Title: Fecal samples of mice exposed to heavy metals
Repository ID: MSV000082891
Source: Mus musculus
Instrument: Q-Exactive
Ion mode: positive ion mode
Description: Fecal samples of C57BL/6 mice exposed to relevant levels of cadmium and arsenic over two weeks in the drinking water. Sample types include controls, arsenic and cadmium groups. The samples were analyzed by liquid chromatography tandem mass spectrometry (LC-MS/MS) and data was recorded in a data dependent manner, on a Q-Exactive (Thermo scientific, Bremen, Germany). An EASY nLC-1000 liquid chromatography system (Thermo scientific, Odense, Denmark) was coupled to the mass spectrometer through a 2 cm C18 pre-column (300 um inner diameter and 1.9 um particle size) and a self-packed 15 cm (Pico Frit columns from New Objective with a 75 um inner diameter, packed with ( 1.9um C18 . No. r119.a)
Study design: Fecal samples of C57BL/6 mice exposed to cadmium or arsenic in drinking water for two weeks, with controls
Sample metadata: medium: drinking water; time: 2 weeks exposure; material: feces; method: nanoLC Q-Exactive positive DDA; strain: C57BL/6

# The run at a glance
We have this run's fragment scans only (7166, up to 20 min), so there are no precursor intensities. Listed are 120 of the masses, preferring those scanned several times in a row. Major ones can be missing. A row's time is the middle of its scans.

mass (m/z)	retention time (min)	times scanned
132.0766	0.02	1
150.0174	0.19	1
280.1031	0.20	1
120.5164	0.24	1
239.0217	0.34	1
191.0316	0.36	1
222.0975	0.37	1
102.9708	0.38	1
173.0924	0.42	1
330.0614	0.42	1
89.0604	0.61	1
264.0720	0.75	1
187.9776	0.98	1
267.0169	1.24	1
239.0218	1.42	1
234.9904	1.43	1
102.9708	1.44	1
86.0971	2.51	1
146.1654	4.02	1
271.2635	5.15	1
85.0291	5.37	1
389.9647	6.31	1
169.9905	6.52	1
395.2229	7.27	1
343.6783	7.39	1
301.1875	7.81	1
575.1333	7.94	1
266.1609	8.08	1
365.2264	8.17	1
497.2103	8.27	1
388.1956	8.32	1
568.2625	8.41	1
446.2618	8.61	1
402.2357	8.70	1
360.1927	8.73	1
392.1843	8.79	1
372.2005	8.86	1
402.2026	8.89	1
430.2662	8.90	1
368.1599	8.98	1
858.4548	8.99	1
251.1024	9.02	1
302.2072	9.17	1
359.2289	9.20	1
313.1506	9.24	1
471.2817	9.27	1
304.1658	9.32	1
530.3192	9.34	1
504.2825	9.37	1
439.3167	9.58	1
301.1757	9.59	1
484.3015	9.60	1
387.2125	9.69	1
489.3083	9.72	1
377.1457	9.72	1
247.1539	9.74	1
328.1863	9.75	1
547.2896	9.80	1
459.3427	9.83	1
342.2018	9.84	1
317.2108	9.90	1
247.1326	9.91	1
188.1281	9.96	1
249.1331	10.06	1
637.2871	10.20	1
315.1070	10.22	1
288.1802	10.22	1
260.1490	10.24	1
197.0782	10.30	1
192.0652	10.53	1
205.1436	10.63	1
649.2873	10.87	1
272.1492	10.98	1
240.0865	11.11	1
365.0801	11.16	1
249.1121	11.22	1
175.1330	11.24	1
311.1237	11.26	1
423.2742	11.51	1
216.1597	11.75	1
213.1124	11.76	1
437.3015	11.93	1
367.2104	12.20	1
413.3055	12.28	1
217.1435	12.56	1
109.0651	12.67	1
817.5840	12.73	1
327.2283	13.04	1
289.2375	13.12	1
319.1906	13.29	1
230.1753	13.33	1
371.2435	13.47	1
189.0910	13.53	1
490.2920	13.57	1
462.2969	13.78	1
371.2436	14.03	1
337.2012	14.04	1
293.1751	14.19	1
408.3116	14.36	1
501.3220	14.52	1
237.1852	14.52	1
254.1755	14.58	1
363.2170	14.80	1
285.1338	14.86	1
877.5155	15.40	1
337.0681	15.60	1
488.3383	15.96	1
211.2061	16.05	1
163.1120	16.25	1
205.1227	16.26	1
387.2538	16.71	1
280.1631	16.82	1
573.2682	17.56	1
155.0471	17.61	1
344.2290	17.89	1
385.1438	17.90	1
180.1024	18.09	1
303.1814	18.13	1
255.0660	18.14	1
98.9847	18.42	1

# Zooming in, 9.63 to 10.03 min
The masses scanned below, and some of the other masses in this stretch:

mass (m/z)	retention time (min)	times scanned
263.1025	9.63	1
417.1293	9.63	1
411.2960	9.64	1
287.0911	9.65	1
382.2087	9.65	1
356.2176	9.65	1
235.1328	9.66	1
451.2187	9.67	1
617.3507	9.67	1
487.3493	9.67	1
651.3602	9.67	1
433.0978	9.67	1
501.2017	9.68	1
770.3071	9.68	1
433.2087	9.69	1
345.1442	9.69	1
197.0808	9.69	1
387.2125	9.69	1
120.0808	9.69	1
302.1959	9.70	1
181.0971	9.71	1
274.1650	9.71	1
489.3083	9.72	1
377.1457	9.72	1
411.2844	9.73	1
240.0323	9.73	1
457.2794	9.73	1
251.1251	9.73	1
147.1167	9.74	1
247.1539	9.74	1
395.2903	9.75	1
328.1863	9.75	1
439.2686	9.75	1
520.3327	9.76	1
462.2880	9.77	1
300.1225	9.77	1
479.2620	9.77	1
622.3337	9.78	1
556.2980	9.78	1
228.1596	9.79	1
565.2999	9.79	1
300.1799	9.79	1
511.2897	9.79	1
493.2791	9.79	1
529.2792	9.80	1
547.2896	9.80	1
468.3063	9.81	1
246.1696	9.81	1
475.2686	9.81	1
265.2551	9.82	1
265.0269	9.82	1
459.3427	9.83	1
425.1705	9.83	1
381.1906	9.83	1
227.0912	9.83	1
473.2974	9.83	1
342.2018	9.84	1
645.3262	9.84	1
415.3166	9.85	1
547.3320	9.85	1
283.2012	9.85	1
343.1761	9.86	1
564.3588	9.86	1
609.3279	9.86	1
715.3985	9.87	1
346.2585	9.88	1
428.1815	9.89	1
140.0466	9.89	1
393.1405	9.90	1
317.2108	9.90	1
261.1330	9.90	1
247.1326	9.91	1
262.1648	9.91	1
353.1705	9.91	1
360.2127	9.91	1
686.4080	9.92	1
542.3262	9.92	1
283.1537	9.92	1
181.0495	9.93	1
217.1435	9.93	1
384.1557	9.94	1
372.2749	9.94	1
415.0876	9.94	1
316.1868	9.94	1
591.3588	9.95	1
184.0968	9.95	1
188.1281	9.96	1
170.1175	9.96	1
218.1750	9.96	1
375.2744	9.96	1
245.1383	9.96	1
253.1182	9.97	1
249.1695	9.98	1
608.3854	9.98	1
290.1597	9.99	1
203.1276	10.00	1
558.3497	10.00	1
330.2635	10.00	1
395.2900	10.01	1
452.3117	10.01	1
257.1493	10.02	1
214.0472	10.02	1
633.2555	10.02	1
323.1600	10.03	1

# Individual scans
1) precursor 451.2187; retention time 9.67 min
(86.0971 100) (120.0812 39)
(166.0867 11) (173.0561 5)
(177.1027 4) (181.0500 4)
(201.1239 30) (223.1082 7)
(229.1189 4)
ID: Composition C21H31N4O7+; not identified further. (p = 1.00). Class: Polypeptides.
Peak formulas, by exact mass: 229.1189: C10H17N2O4+ | 223.1082: C11H15N2O3+ | 201.1239: C9H17N2O3+ | 177.1027: C10H13N2O+ | 173.0561: C6H9N2O4+ | 166.0867: C9H12NO2+ | 120.0812: C8H10N+ | 86.0971: C5H12N+

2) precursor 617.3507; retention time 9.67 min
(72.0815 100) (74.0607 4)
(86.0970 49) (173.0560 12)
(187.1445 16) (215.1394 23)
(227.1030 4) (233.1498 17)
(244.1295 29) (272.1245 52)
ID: Composition C27H49N6O10+; not identified further. (p = 0.93).
Peak formulas, by exact mass: 272.1245: C11H18N3O5+ | 244.1295: C10H18N3O4+ | 233.1498: C10H21N2O4+ | 227.1030: C10H15N2O4+ | 215.1394: C10H19N2O3+ | 187.1445: C9H19N2O2+ | 173.0560: C6H9N2O4+ | 86.0970: C5H12N+ | 74.0607: C3H8NO+ | 72.0815: C4H10N+

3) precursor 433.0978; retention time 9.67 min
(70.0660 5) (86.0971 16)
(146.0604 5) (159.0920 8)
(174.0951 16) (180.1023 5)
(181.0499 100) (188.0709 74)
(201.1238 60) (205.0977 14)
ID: Low-mass fragments fit 159.0920 C10H11N2+, 86.0971 C5H12N+. Commonly read as 86.0971 (leucine or isoleucine immonium), though other structures fit. Formula candidates: C22H17N4O4S+, score 0.10.

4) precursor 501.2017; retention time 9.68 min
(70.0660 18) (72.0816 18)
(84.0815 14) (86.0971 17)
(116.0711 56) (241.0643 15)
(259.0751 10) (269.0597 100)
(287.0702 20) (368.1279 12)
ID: Low-mass fragments fit 116.0711 C5H10NO2+, 86.0971 C5H12N+, 84.0815 C5H10N+, 72.0816 C4H10N+, 70.0660 C4H8N+. Commonly read as 86.0971 (leucine or isoleucine immonium), 70.0660 (proline immonium), though other structures fit. Formula candidates: C21H33N4O8S+, score 0.16.

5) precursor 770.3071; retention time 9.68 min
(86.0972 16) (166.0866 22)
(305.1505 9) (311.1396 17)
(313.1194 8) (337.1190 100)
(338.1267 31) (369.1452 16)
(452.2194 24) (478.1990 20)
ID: [2M+NH4]+ of C17H20N4O6; a weak lead is Riboflavin, Cc1cc2nc3c(=O)[nH]c(=O)nc-3n(CC(O)C(O)C(O)CO)c2cc1C or something close to it. Another ion of the same compound would help confirm this. (p = 0.65).
Peak formulas, by exact mass: 313.1194: C17H17N2O4+ | 311.1396: C18H19N2O3+ | 305.1505: C16H21N2O4+ | 166.0866: C9H12NO2+ | 86.0972: C5H12N+

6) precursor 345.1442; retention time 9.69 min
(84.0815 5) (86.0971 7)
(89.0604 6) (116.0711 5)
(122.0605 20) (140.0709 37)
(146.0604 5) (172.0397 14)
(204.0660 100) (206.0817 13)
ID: Low-mass fragments fit 116.0711 C5H10NO2+, 89.0604 C4H9O2+, 86.0971 C5H12N+, 84.0815 C5H10N+. Formula candidates: C18H21N2O5+, score 0.35.

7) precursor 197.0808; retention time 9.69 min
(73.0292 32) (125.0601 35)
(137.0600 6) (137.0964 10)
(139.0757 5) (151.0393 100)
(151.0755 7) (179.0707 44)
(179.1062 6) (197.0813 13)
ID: [M+H]+ of C10H12O4; a weak lead is beta-Hydroxypropiovanillone, COc1cc(C(=O)CCO)ccc1O or something close to it. (p = 0.52). Class: Organooxygen compounds.
Peak formulas, by exact mass: 197.0813: precursor | 179.0707: C10H11O3+ loss of H2O | 151.0755: C9H11O2+ loss of CH2O2 | 151.0393: C8H7O3+ loss of C2H6O | 139.0757: C8H11O2+ loss of C2H2O2 | 137.0600: C8H9O2+ loss of C2H4O2 | 125.0601: C7H9O2+ loss of C3H4O2 | 73.0292: C3H5O2+
Chance of each structure for C10H12O4 [M+H]+: beta-Hydroxypropiovanillone, COc1cc(C(=O)CCO)ccc1O: 0.45 | 3-hydroxy-1-(3-hydroxy-4-methoxyphenyl)propan-1-one, COc1ccc(C(=O)CCO)cc1O: 0.03 | something else: 0.52

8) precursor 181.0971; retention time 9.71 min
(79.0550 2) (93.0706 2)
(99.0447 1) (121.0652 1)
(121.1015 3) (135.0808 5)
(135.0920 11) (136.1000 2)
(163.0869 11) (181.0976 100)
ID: Composition C9H13N2O2+; not identified further. (p = 0.99).
Peak formulas, by exact mass: 181.0976: precursor | 163.0869: C9H11N2O+ loss of H2O | 136.1000: C8H12N2+• | 135.0920: C8H11N2+ loss of CH2O2 | 121.0652: C8H9O+ loss of CH4N2O | 99.0447: C5H7O2+ loss of C4H6N2 | 93.0706: C7H9+ loss of C2H4N2O2 | 79.0550: C6H7+

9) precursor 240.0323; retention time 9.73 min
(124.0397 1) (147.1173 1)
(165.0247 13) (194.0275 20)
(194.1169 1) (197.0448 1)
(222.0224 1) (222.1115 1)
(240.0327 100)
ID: Likely formula C10H9NO4S ([M+H]+, ion C10H10NO4S+). (p = 0.71).
Peak formulas, by exact mass: 240.0327: precursor | 222.0224: C10H8NO3S+ loss of H2O | 194.0275: C9H8NO2S+ loss of CH2O2 | 165.0247: C8H7NOS+• | 124.0397: C6H6NO2+
Chance of each structure for C10H9NO4S [M+H]+: 3-(1,3-benzothiazol-6-yl)-2,3-dihydroxypropanoic acid, O=C(O)C(O)C(O)c1ccc2ncsc2c1: 0.06 | 3-(1,3-benzothiazol-2-yl)-2,3-dihydroxypropanoic acid, O=C(O)C(O)C(O)c1nc2ccccc2s1: 0.05 | something else: 0.89

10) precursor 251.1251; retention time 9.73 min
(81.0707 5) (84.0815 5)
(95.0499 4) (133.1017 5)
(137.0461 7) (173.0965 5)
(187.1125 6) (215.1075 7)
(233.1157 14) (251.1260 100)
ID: Neutral losses: H2O to 233.1157. Low-mass fragments fit 95.0499 C6H7O+, 84.0815 C5H10N+, 81.0707 C6H9+. Commonly read as 84.0815 (lysine or pipecolate immonium), though other structures fit.

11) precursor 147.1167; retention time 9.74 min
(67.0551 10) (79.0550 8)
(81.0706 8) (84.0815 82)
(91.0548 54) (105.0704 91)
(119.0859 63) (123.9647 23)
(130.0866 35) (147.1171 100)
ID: Neutral losses: C2H4 to 119.0859, C3H6 to 105.0704, C4H8 to 91.0548. Low-mass fragments fit 119.0859 C9H11+, 105.0704 C8H9+, 91.0548 C7H7+, 81.0706 C6H9+, 79.0550 C6H7+, 67.0551 C5H7+. Commonly read as 91.0548 (benzyl or tropylium), though other structures fit.

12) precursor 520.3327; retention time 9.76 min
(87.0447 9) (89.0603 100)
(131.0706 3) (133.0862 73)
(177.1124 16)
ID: [M+NH4]+ of undecaethylene glycol (C22H46O12); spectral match. OCCOCCOCCOCCOCCOCCOCCOCCOCCOCCOCCO. (Organic oxygen compounds > Organooxygen compounds).
Peak formulas, by exact mass: 177.1124: C8H17O4+ (piece *CCOCCOCCOCCO) | 133.0862: C6H13O3+ (piece *CCOCCOCCO) | 131.0706: C6H11O3+ | 89.0603: C4H9O2+ (piece *CCOCCO) | 87.0447: C4H7O2+

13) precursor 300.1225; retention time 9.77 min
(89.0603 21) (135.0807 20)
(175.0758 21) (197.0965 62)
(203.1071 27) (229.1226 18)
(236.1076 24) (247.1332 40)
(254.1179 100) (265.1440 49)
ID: Reads as calcium adduct ion (CaC11H22N3O4+). (p = 0.56)

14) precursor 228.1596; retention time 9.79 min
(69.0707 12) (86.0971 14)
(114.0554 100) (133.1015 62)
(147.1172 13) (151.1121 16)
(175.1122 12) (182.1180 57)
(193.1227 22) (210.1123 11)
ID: Composition C12H22NO3+; not identified further. (p = 0.96).
Peak formulas, by exact mass: 193.1227: C12H17O2+ loss of H2O + NH3 | 182.1180: C10H16NO2+ loss of C2H6O | 175.1122: C12H15O+ loss of 2 H2O + NH3 | 151.1121: C10H15O+ loss of C2H7NO2 | 147.1172: C11H15+ | 133.1015: C10H13+ | 69.0707: C5H9+

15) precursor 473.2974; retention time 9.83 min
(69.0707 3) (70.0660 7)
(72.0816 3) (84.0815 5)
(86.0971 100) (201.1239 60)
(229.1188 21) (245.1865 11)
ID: Composition C22H41N4O7+; not identified further. (p = 1.00).
Peak formulas, by exact mass: 245.1865: C12H25N2O3+ | 229.1188: C10H17N2O4+ | 201.1239: C9H17N2O3+ | 86.0971: C5H12N+ | 84.0815: C5H10N+ | 70.0660: C4H8N+

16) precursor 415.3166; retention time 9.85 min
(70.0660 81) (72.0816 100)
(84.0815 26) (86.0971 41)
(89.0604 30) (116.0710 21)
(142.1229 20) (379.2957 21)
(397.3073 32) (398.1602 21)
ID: Best ion formula, uncertain: C22H43N2O5+. Another ion of the same compound would help confirm this. (p = 0.55).
Peak formulas, by exact mass: 397.3073: C22H41N2O4+ loss of H2O | 379.2957: C22H39N2O3+ loss of 2 H2O | 142.1229: C8H16NO+ | 116.0710: C5H10NO2+ | 86.0971: C5H12N+ | 84.0815: C5H10N+ | 72.0816: C4H10N+ | 70.0660: C4H8N+

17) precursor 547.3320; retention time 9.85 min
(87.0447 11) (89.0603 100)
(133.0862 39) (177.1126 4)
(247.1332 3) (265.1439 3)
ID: Likely dodecaethylene glycol, OCCOCCOCCOCCOCCOCCOCCOCCOCCOCCOCCOCCO (C24H50O13, [M+H]+). (p = 0.83). Class: Organooxygen compounds.
Peak formulas, by exact mass: 133.0862: C6H13O3+ (piece *CCOCCOCCO) | 89.0603: C4H9O2+ (piece *CCOCCO) | 87.0447: C4H7O2+
Chance of each structure for C24H50O13 [M+H]+: dodecaethylene glycol, OCCOCCOCCOCCOCCOCCOCCOCCOCCOCCOCCOCCO: 0.83 | something else: 0.17

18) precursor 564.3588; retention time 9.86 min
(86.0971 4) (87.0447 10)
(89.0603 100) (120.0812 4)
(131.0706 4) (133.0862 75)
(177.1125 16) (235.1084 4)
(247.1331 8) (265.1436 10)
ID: Comes out with scan 17, and together they fit one molecule, C24H50O13, as [M+H]+ there and [M+NH4]+ here. [M+NH4]+ of C24H50O13. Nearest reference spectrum dodecaethylene glycol, OCCOCCOCCOCCOCCOCCOCCOCCOCCOCCOCCOCCO; the fit is partial, so an isomer is as likely.
Peak formulas, by exact mass: 177.1125: C8H17O4+ | 133.0862: C6H13O3+ | 131.0706: C6H11O3+ | 89.0603: C4H9O2+ | 87.0447: C4H7O2+

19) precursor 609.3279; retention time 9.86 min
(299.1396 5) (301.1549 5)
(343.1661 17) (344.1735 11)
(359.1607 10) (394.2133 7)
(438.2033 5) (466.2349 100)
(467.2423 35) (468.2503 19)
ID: Likely formula C33H44N4O7 ([M+H]+, ion C33H45N4O7+). (p = 0.98). Class: Tetrapyrroles and derivatives.
Peak formulas, by exact mass: 468.2503: C26H34N3O5+ | 467.2423: C26H33N3O5+• | 466.2349: C26H32N3O5+ | 438.2033: C24H28N3O5+ | 394.2133: C23H28N3O3+ | 359.1607: C19H23N2O5+ | 344.1735: C16H26NO7+ | 343.1661: C19H23N2O4+ | 301.1549: C17H21N2O3+ | 299.1396: C17H19N2O3+

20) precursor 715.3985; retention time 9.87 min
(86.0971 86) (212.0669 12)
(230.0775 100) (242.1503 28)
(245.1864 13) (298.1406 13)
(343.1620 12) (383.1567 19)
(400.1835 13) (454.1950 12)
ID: Likely formula C31H54N8O11 ([M+H]+, ion C31H55N8O11+). (p = 0.99). Class: Carboxylic acids and derivatives.
Peak formulas, by exact mass: 454.1950: C19H28N5O8+ | 298.1406: C13H20N3O5+ | 245.1864: C12H25N2O3+ | 242.1503: C11H20N3O3+ | 230.0775: C8H12N3O5+ | 212.0669: C8H10N3O4+ | 86.0971: C5H12N+

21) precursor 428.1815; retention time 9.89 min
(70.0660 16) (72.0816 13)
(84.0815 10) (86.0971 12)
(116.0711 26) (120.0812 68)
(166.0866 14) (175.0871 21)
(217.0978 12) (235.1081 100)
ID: Likely Asp-Phe-Phe, NC(CC(=O)O)C(=O)NC(Cc1ccccc1)C(=O)NC(Cc1ccccc1)C(=O)O or a close isomer (C22H25N3O6, [M+H]+). (p = 0.71). Class: Polypeptides.
Peak formulas, by exact mass: 235.1081: C12H15N2O3+ | 217.0978: C12H13N2O2+ | 175.0871: C10H11N2O+ | 166.0866: C9H12NO2+ | 120.0812: C8H10N+ | 116.0711: C5H10NO2+ | 86.0971: C5H12N+ | 84.0815: C5H10N+ | 72.0816: C4H10N+ | 70.0660: C4H8N+

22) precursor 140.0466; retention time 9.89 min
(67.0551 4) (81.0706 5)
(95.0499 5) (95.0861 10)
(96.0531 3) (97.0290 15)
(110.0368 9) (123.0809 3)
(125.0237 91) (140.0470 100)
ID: Neutral losses: CH2O to 110.0368. Formula candidates: C3H11NO3P+, score 0.71.

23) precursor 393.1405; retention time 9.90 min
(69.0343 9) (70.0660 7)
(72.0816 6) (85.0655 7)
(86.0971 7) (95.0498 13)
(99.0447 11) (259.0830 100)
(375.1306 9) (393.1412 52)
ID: [M+H]+ of C17H20N4O7; a weak lead is COc1cc2c(cc1C)nc1c(=O)[nH]c(=O)nc-1n2CC(O)C(O)C(O)CO or something close to it. (p = 0.51). Class: Pteridines and derivatives.
Peak formulas, by exact mass: 393.1412: precursor | 375.1306: C17H19N4O6+ loss of H2O | 99.0447: C5H7O2+ | 95.0498: C6H7O+ | 86.0971: C5H12N+ | 85.0655: C5H9O+ | 72.0816: C4H10N+ | 70.0660: C4H8N+ | 69.0343: C4H5O+

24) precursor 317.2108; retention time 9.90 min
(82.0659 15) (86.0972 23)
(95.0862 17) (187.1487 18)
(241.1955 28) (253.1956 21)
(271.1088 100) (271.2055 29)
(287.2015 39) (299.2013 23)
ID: Neutral losses: H2O to 299.2013, CH2O to 287.2015, CH2O2 to 271.2055, CH2O2 + H2O to 253.1956. Low-mass fragments fit 95.0862 C7H11+, 86.0972 C5H12N+, 82.0659 C5H8N+. Commonly read as 86.0972 (leucine or isoleucine immonium), though other structures fit.

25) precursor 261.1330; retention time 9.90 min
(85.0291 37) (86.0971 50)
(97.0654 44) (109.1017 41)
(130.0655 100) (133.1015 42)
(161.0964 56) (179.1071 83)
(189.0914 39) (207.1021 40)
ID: Neutral losses: 3 H2O to 207.1021. Low-mass fragments fit 133.1015 C10H13+, 130.0655 C9H8N+, 109.1017 C8H13+, 97.0654 C6H9O+, 86.0971 C5H12N+, 85.0291 C4H5O2+. Commonly read as 130.0655 (indole methylene), 86.0971 (leucine or isoleucine immonium), though other structures fit.

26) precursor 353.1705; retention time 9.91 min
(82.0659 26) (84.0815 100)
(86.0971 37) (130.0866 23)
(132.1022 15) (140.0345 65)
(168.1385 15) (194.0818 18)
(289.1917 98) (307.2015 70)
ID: Likely formula C17H24N2O6 ([M+H]+, ion C17H25N2O6+). (p = 0.75).
Peak formulas, by exact mass: 194.0818: C10H12NO3+ | 168.1385: C10H18NO+ | 140.0345: C6H6NO3+ | 132.1022: C6H14NO2+ | 130.0866: C6H12NO2+ | 86.0971: C5H12N+ | 84.0815: C5H10N+ | 82.0659: C5H8N+

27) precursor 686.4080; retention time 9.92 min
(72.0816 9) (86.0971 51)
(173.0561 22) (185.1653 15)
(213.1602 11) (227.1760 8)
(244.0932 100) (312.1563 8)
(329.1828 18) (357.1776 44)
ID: Likely formula C31H55N7O10 ([M+H]+, ion C31H56N7O10+). (p = 0.97).
Peak formulas, by exact mass: 312.1563: C14H22N3O5+ | 244.0932: C9H14N3O5+ | 227.1760: C12H23N2O2+ | 213.1602: C11H21N2O2+ | 185.1653: C10H21N2O+ | 173.0561: C6H9N2O4+ | 86.0971: C5H12N+ | 72.0816: C4H10N+

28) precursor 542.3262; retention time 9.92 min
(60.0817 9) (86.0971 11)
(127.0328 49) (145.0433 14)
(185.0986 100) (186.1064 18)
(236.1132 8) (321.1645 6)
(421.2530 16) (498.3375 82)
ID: Neutral losses: CO2 to 498.3375. Low-mass fragments fit 86.0971 C5H12N+, 60.0817 C3H10N+.

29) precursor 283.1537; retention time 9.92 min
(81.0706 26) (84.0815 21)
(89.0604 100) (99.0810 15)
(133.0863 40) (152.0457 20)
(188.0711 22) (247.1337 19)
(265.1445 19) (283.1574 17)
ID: Neutral losses: H2O to 265.1445, 2 H2O to 247.1337. Low-mass fragments fit 99.0810 C6H11O+, 89.0604 C4H9O2+, 84.0815 C5H10N+, 81.0706 C6H9+. Commonly read as 89.0604 (polyethylene glycol unit), 84.0815 (lysine or pipecolate immonium), though other structures fit.

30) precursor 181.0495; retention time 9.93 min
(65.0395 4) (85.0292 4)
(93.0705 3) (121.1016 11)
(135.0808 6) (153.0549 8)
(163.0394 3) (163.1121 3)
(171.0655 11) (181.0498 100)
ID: Composition C9H9O4+; not identified further. (p = 0.99).
Peak formulas, by exact mass: 181.0498: precursor | 163.0394: C9H7O3+ loss of H2O | 153.0549: C8H9O3+ loss of CO | 93.0705: C7H9+ loss of C2O4 | 85.0292: C4H5O2+ loss of C5H4O2 | 65.0395: C5H5+

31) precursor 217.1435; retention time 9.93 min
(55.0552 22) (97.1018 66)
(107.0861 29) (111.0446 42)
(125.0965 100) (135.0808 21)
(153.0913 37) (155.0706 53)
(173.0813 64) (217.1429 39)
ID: [M+H]+ of C11H20O4; a weak lead is 10-Methoxy-10-oxodecanoic acid, COC(=O)CCCCCCCCC(=O)O or something close to it. (p = 0.52).
Peak formulas, by exact mass: 217.1429: precursor | 173.0813: C8H13O4+ loss of C3H8 | 155.0706: C8H11O3+ | 153.0913: C9H13O2+ | 135.0808: C9H11O+ | 125.0965: C8H13O+ loss of C3H8O3 | 111.0446: C6H7O2+ | 107.0861: C8H11+ | 97.1018: C7H13+ | 55.0552: C4H7+

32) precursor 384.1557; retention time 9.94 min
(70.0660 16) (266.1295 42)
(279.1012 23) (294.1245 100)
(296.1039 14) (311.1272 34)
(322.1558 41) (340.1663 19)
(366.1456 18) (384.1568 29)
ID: Likely formula C20H21N3O5 ([M+H]+, ion C20H22N3O5+). (p = 0.84).
Peak formulas, by exact mass: 384.1568: precursor | 366.1456: C20H20N3O4+ loss of H2O | 340.1663: C19H22N3O3+ loss of CO2 | 322.1558: C19H20N3O2+ loss of CH2O3 | 311.1272: C17H17N3O3+• | 296.1039: C16H14N3O3+ loss of C4H8O2 | 294.1245: C17H16N3O2+ loss of C3H6O3 | 279.1012: C16H13N3O2+• | 266.1295: C16H16N3O+ | 70.0660: C4H8N+

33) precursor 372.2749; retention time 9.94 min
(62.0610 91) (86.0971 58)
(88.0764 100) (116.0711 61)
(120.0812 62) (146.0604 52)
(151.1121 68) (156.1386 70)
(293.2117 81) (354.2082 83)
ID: Likely formula C20H37NO5 ([M+H]+, ion C20H38NO5+). (p = 0.92).
Peak formulas, by exact mass: 293.2117: C18H29O3+ | 156.1386: C9H18NO+ | 151.1121: C10H15O+ | 146.0604: C9H8NO+ | 120.0812: C8H10N+ | 116.0711: C5H10NO2+ | 88.0764: C4H10NO+ | 86.0971: C5H12N+ | 62.0610: C2H8NO+

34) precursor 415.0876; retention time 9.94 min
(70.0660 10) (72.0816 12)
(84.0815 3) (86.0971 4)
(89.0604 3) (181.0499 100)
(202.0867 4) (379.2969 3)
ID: Low-mass fragments fit 72.0816 C4H10N+, 70.0660 C4H8N+. Formula candidates: C14H21N2NaO9P+, score 0.28.

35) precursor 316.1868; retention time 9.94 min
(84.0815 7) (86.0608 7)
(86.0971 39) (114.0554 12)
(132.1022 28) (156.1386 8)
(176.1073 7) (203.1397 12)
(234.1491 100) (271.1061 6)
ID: Best ion formula, uncertain: C14H26N3O5+. Another ion of the same compound would help confirm this.

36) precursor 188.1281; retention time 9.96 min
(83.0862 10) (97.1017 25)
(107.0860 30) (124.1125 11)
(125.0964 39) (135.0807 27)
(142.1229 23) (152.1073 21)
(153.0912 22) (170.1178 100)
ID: Tentatively 9-amino-9-oxononanoic acid, NC(=O)CCCCCCCC(=O)O (C9H17NO3, [M+H]+). (p = 0.53). Class: Fatty Acyls.
Peak formulas, by exact mass: 170.1178: C9H16NO2+ loss of H2O | 153.0912: C9H13O2+ loss of H2O + NH3 | 152.1073: C9H14NO+ loss of 2 H2O | 142.1229: C8H16NO+ loss of CH2O2 | 135.0807: C9H11O+ loss of 2 H2O + NH3 | 125.0964: C8H13O+ loss of CH5NO2 | 124.1125: C8H14N+ loss of CH2O2 + H2O | 107.0860: C8H11+ | 97.1017: C7H13+ loss of C2H5NO3 | 83.0862: C6H11+
Chance of each structure for C9H17NO3 [M+H]+: 9-amino-9-oxononanoic acid, NC(=O)CCCCCCCC(=O)O: 0.53 | 8-amino-7-oxononanoic acid, CC(N)C(=O)CCCCCC(=O)O: 0.07 | 8-amino-2-methyl-8-oxooctanoic acid, CC(CCCCCC(N)=O)C(=O)O: 0.05 | something else: 0.35

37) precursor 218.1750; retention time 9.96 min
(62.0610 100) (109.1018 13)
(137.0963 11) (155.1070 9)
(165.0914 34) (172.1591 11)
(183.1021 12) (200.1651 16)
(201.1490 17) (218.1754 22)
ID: Likely formula C11H23NO3 ([M+H]+, ion C11H24NO3+). (p = 0.77).
Peak formulas, by exact mass: 218.1754: precursor | 201.1490: C11H21O3+ loss of NH3 | 200.1651: C11H22NO2+ loss of H2O | 155.1070: C9H15O2+ | 137.0963: C9H13O+ | 109.1018: C8H13+ | 62.0610: C2H8NO+
Chance of each structure for C11H23NO3 [M+H]+: O=C(CCCCCCCCO)NCCO (in silico): 0.14 | something else: 0.86

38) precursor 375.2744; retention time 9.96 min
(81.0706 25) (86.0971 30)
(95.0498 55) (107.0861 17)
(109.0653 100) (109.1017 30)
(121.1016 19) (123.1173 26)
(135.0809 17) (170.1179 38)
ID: Low-mass fragments fit 123.1173 C9H15+, 121.1016 C9H13+, 109.1017 C8H13+, 109.0653 C7H9O+, 107.0861 C8H11+, 95.0498 C6H7O+, 86.0971 C5H12N+, 81.0706 C6H9+. Commonly read as 86.0971 (leucine or isoleucine immonium), though other structures fit.

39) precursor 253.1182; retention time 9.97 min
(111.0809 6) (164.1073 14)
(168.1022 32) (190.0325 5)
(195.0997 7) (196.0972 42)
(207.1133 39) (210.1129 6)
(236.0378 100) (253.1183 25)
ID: Likely formula C12H16N2O4 ([M+H]+, ion C12H17N2O4+). A better scan would help confirm this. (p = 0.85).
Peak formulas, by exact mass: 253.1183: precursor | 210.1129: C11H16NO3+ loss of HNCO | 207.1133: C11H15N2O2+ loss of CH2O2 | 196.0972: C10H14NO3+ loss of C2H3NO | 168.1022: C9H14NO2+ loss of C3H3NO2 | 164.1073: C10H14NO+ loss of C2H3NO3 | 111.0809: C7H11O+

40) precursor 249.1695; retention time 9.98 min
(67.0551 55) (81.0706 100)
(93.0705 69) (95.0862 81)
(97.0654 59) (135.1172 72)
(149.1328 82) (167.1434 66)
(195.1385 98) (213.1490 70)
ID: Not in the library, but it fragments like Dodecanedioic acid (O=C(O)CCCCCCCCCCC(=O)O) offset by +18.0106 = +H2O. That gives C12H25O5+. The link is tentative.
Peak formulas, by exact mass: 213.1490: C12H21O3+ loss of 2 H2O | 195.1385: C12H19O2+ loss of 3 H2O | 167.1434: C11H19O+ | 149.1328: C11H17+ | 135.1172: C10H15+ | 97.0654: C6H9O+ | 95.0862: C7H11+ | 93.0705: C7H9+ | 81.0706: C6H9+ | 67.0551: C5H7+

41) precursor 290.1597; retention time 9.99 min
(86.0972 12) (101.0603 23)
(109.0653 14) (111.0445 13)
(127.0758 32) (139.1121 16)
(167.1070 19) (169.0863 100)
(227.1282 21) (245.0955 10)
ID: Composition C13H24NO6+; not identified further. (p = 0.98).
Peak formulas, by exact mass: 227.1282: C12H19O4+ loss of CH5NO2 | 169.0863: C9H13O3+ | 167.1070: C10H15O2+ | 139.1121: C9H15O+ | 127.0758: C7H11O2+ | 111.0445: C6H7O2+ | 109.0653: C7H9O+ | 101.0603: C5H9O2+

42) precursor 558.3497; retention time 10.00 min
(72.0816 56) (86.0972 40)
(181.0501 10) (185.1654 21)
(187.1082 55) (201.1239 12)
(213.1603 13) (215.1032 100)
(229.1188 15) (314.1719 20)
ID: Likely formula C26H47N5O8 ([M+H]+, ion C26H48N5O8+). (p = 1.00).
Peak formulas, by exact mass: 314.1719: C14H24N3O5+ | 229.1188: C10H17N2O4+ | 215.1032: C9H15N2O4+ | 213.1603: C11H21N2O2+ | 201.1239: C9H17N2O3+ | 187.1082: C8H15N2O3+ | 185.1654: C10H21N2O+ | 181.0501: C9H9O4+ | 86.0972: C5H12N+ | 72.0816: C4H10N+

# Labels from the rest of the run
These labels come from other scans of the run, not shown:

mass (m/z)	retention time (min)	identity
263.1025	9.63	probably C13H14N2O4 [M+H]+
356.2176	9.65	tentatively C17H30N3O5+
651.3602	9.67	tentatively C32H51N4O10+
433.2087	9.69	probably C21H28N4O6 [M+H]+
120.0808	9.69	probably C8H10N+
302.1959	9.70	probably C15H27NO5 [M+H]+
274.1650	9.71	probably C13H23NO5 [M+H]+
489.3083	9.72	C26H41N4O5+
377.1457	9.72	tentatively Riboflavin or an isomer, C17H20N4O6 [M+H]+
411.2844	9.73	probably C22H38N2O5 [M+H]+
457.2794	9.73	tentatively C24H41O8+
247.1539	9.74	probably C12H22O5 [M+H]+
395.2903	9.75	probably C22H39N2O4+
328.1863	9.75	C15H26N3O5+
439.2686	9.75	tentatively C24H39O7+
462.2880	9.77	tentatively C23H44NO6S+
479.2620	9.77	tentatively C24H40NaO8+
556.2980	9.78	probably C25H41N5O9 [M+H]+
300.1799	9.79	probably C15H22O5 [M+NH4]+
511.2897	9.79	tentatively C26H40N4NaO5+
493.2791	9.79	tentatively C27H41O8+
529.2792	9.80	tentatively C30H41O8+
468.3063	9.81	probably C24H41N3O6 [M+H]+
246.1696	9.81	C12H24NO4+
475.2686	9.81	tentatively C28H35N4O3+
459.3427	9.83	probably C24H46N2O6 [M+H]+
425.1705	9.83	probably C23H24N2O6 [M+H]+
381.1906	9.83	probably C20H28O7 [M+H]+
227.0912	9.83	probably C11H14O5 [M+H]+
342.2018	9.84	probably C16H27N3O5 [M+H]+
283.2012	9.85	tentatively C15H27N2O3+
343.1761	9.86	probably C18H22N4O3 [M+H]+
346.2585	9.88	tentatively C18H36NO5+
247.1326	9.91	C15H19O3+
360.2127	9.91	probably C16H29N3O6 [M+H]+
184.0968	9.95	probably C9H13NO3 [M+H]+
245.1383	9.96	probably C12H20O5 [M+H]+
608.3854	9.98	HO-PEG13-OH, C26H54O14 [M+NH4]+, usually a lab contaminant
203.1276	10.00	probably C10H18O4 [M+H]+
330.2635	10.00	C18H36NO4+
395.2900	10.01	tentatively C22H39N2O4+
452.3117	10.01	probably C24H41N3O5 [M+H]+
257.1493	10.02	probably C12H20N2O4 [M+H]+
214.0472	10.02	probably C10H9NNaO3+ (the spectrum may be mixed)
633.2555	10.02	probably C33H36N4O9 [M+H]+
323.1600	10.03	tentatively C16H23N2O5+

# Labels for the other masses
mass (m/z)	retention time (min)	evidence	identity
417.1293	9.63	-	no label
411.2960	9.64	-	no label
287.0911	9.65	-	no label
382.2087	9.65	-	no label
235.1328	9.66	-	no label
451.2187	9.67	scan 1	C21H31N4O7+
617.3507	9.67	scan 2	C27H49N6O10+
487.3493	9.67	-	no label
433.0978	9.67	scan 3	no label
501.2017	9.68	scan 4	no label
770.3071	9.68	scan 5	tentatively Riboflavin or an isomer, C17H20N4O6 [2M+NH4]+
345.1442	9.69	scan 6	no label
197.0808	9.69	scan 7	tentatively beta-Hydroxypropiovanillone or an isomer, C10H12O4 [M+H]+
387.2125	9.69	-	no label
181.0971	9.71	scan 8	C9H13N2O2+
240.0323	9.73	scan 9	probably C10H9NO4S [M+H]+
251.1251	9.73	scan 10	no label
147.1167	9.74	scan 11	no label
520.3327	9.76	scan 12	putatively undecaethylene glycol, C22H46O12 [M+NH4]+, usually a lab contaminant
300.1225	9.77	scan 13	probably a calcium adduct ion
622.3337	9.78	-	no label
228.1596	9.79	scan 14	C12H22NO3+
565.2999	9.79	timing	probably [2M+H]+ of the molecule that gives 300.1799 (C15H22O5)
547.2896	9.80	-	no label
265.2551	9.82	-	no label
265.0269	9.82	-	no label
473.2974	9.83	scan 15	C22H41N4O7+
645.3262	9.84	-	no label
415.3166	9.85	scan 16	tentatively C22H43N2O5+
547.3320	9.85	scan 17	likely dodecaethylene glycol, C24H50O13 [M+H]+, usually a lab contaminant
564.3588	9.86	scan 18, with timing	probably [M+NH4]+ of the molecule that gives 547.3320 (likely dodecaethylene glycol), usually a lab contaminant
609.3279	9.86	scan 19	probably C33H44N4O7 [M+H]+
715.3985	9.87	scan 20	probably C31H54N8O11 [M+H]+
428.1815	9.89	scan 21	likely Asp-Phe-Phe or an isomer, C22H25N3O6 [M+H]+
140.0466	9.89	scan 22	no label
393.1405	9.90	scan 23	tentatively COc1cc2c(cc1C)nc1c(=O)[nH]c(=O)nc-1n2CC(O)C(O)C(O)CO or an isomer, C17H20N4O7 [M+H]+
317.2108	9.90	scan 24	no label
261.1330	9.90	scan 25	no label
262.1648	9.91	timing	probably [M+NH4]+ of the molecule that gives 245.1383 (C12H20O5)
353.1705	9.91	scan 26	probably C17H24N2O6 [M+H]+
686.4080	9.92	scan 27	probably C31H55N7O10 [M+H]+
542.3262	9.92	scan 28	no label
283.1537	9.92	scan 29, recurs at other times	no label (perhaps background, or a peak's tail)
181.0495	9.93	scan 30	C9H9O4+
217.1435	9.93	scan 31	tentatively 10-Methoxy-10-oxodecanoic acid or an isomer, C11H20O4 [M+H]+, usually a lab contaminant
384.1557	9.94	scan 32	probably C20H21N3O5 [M+H]+
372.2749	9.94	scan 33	probably C20H37NO5 [M+H]+
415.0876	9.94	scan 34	no label
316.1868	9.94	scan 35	tentatively C14H26N3O5+
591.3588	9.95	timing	probably [M+H]+ of the molecule that gives 608.3854 (HO-PEG13-OH), usually a lab contaminant
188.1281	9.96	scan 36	tentatively 9-amino-9-oxononanoic acid, C9H17NO3 [M+H]+
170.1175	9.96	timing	probably [M+H-H2O]+ of the molecule that gives 188.1281 (tentatively 9-amino-9-oxononanoic acid)
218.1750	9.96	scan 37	probably C11H23NO3 [M+H]+
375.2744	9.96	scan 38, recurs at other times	no label (perhaps background, or a peak's tail)
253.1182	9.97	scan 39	probably C12H16N2O4 [M+H]+
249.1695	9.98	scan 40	C12H25O5+
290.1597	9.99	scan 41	C13H24NO6+
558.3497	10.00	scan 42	probably C26H47N5O8 [M+H]+

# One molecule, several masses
- At 9.79 min, 2 masses probably come from one molecule, C15H22O5: 300.1799 [M+NH4]+ and 565.2999 [2M+H]+.
- At 9.85 min, 2 masses probably come from one molecule, likely dodecaethylene glycol (C24H50O13), usually a lab contaminant: 547.3320 [M+H]+ and 564.3588 [M+NH4]+.
- At 9.96 min, 2 masses probably come from one molecule, tentatively 9-amino-9-oxononanoic acid (C9H17NO3): 188.1281 [M+H]+ and 170.1175 [M+H-H2O]+.
- At 9.96 min, 2 masses probably come from one molecule, C12H20O5: 245.1383 [M+H]+ and 262.1648 [M+NH4]+.
- At 9.98 min, 2 masses probably come from one molecule, HO-PEG13-OH (C26H54O14), usually a lab contaminant: 608.3854 [M+NH4]+ and 591.3588 [M+H]+.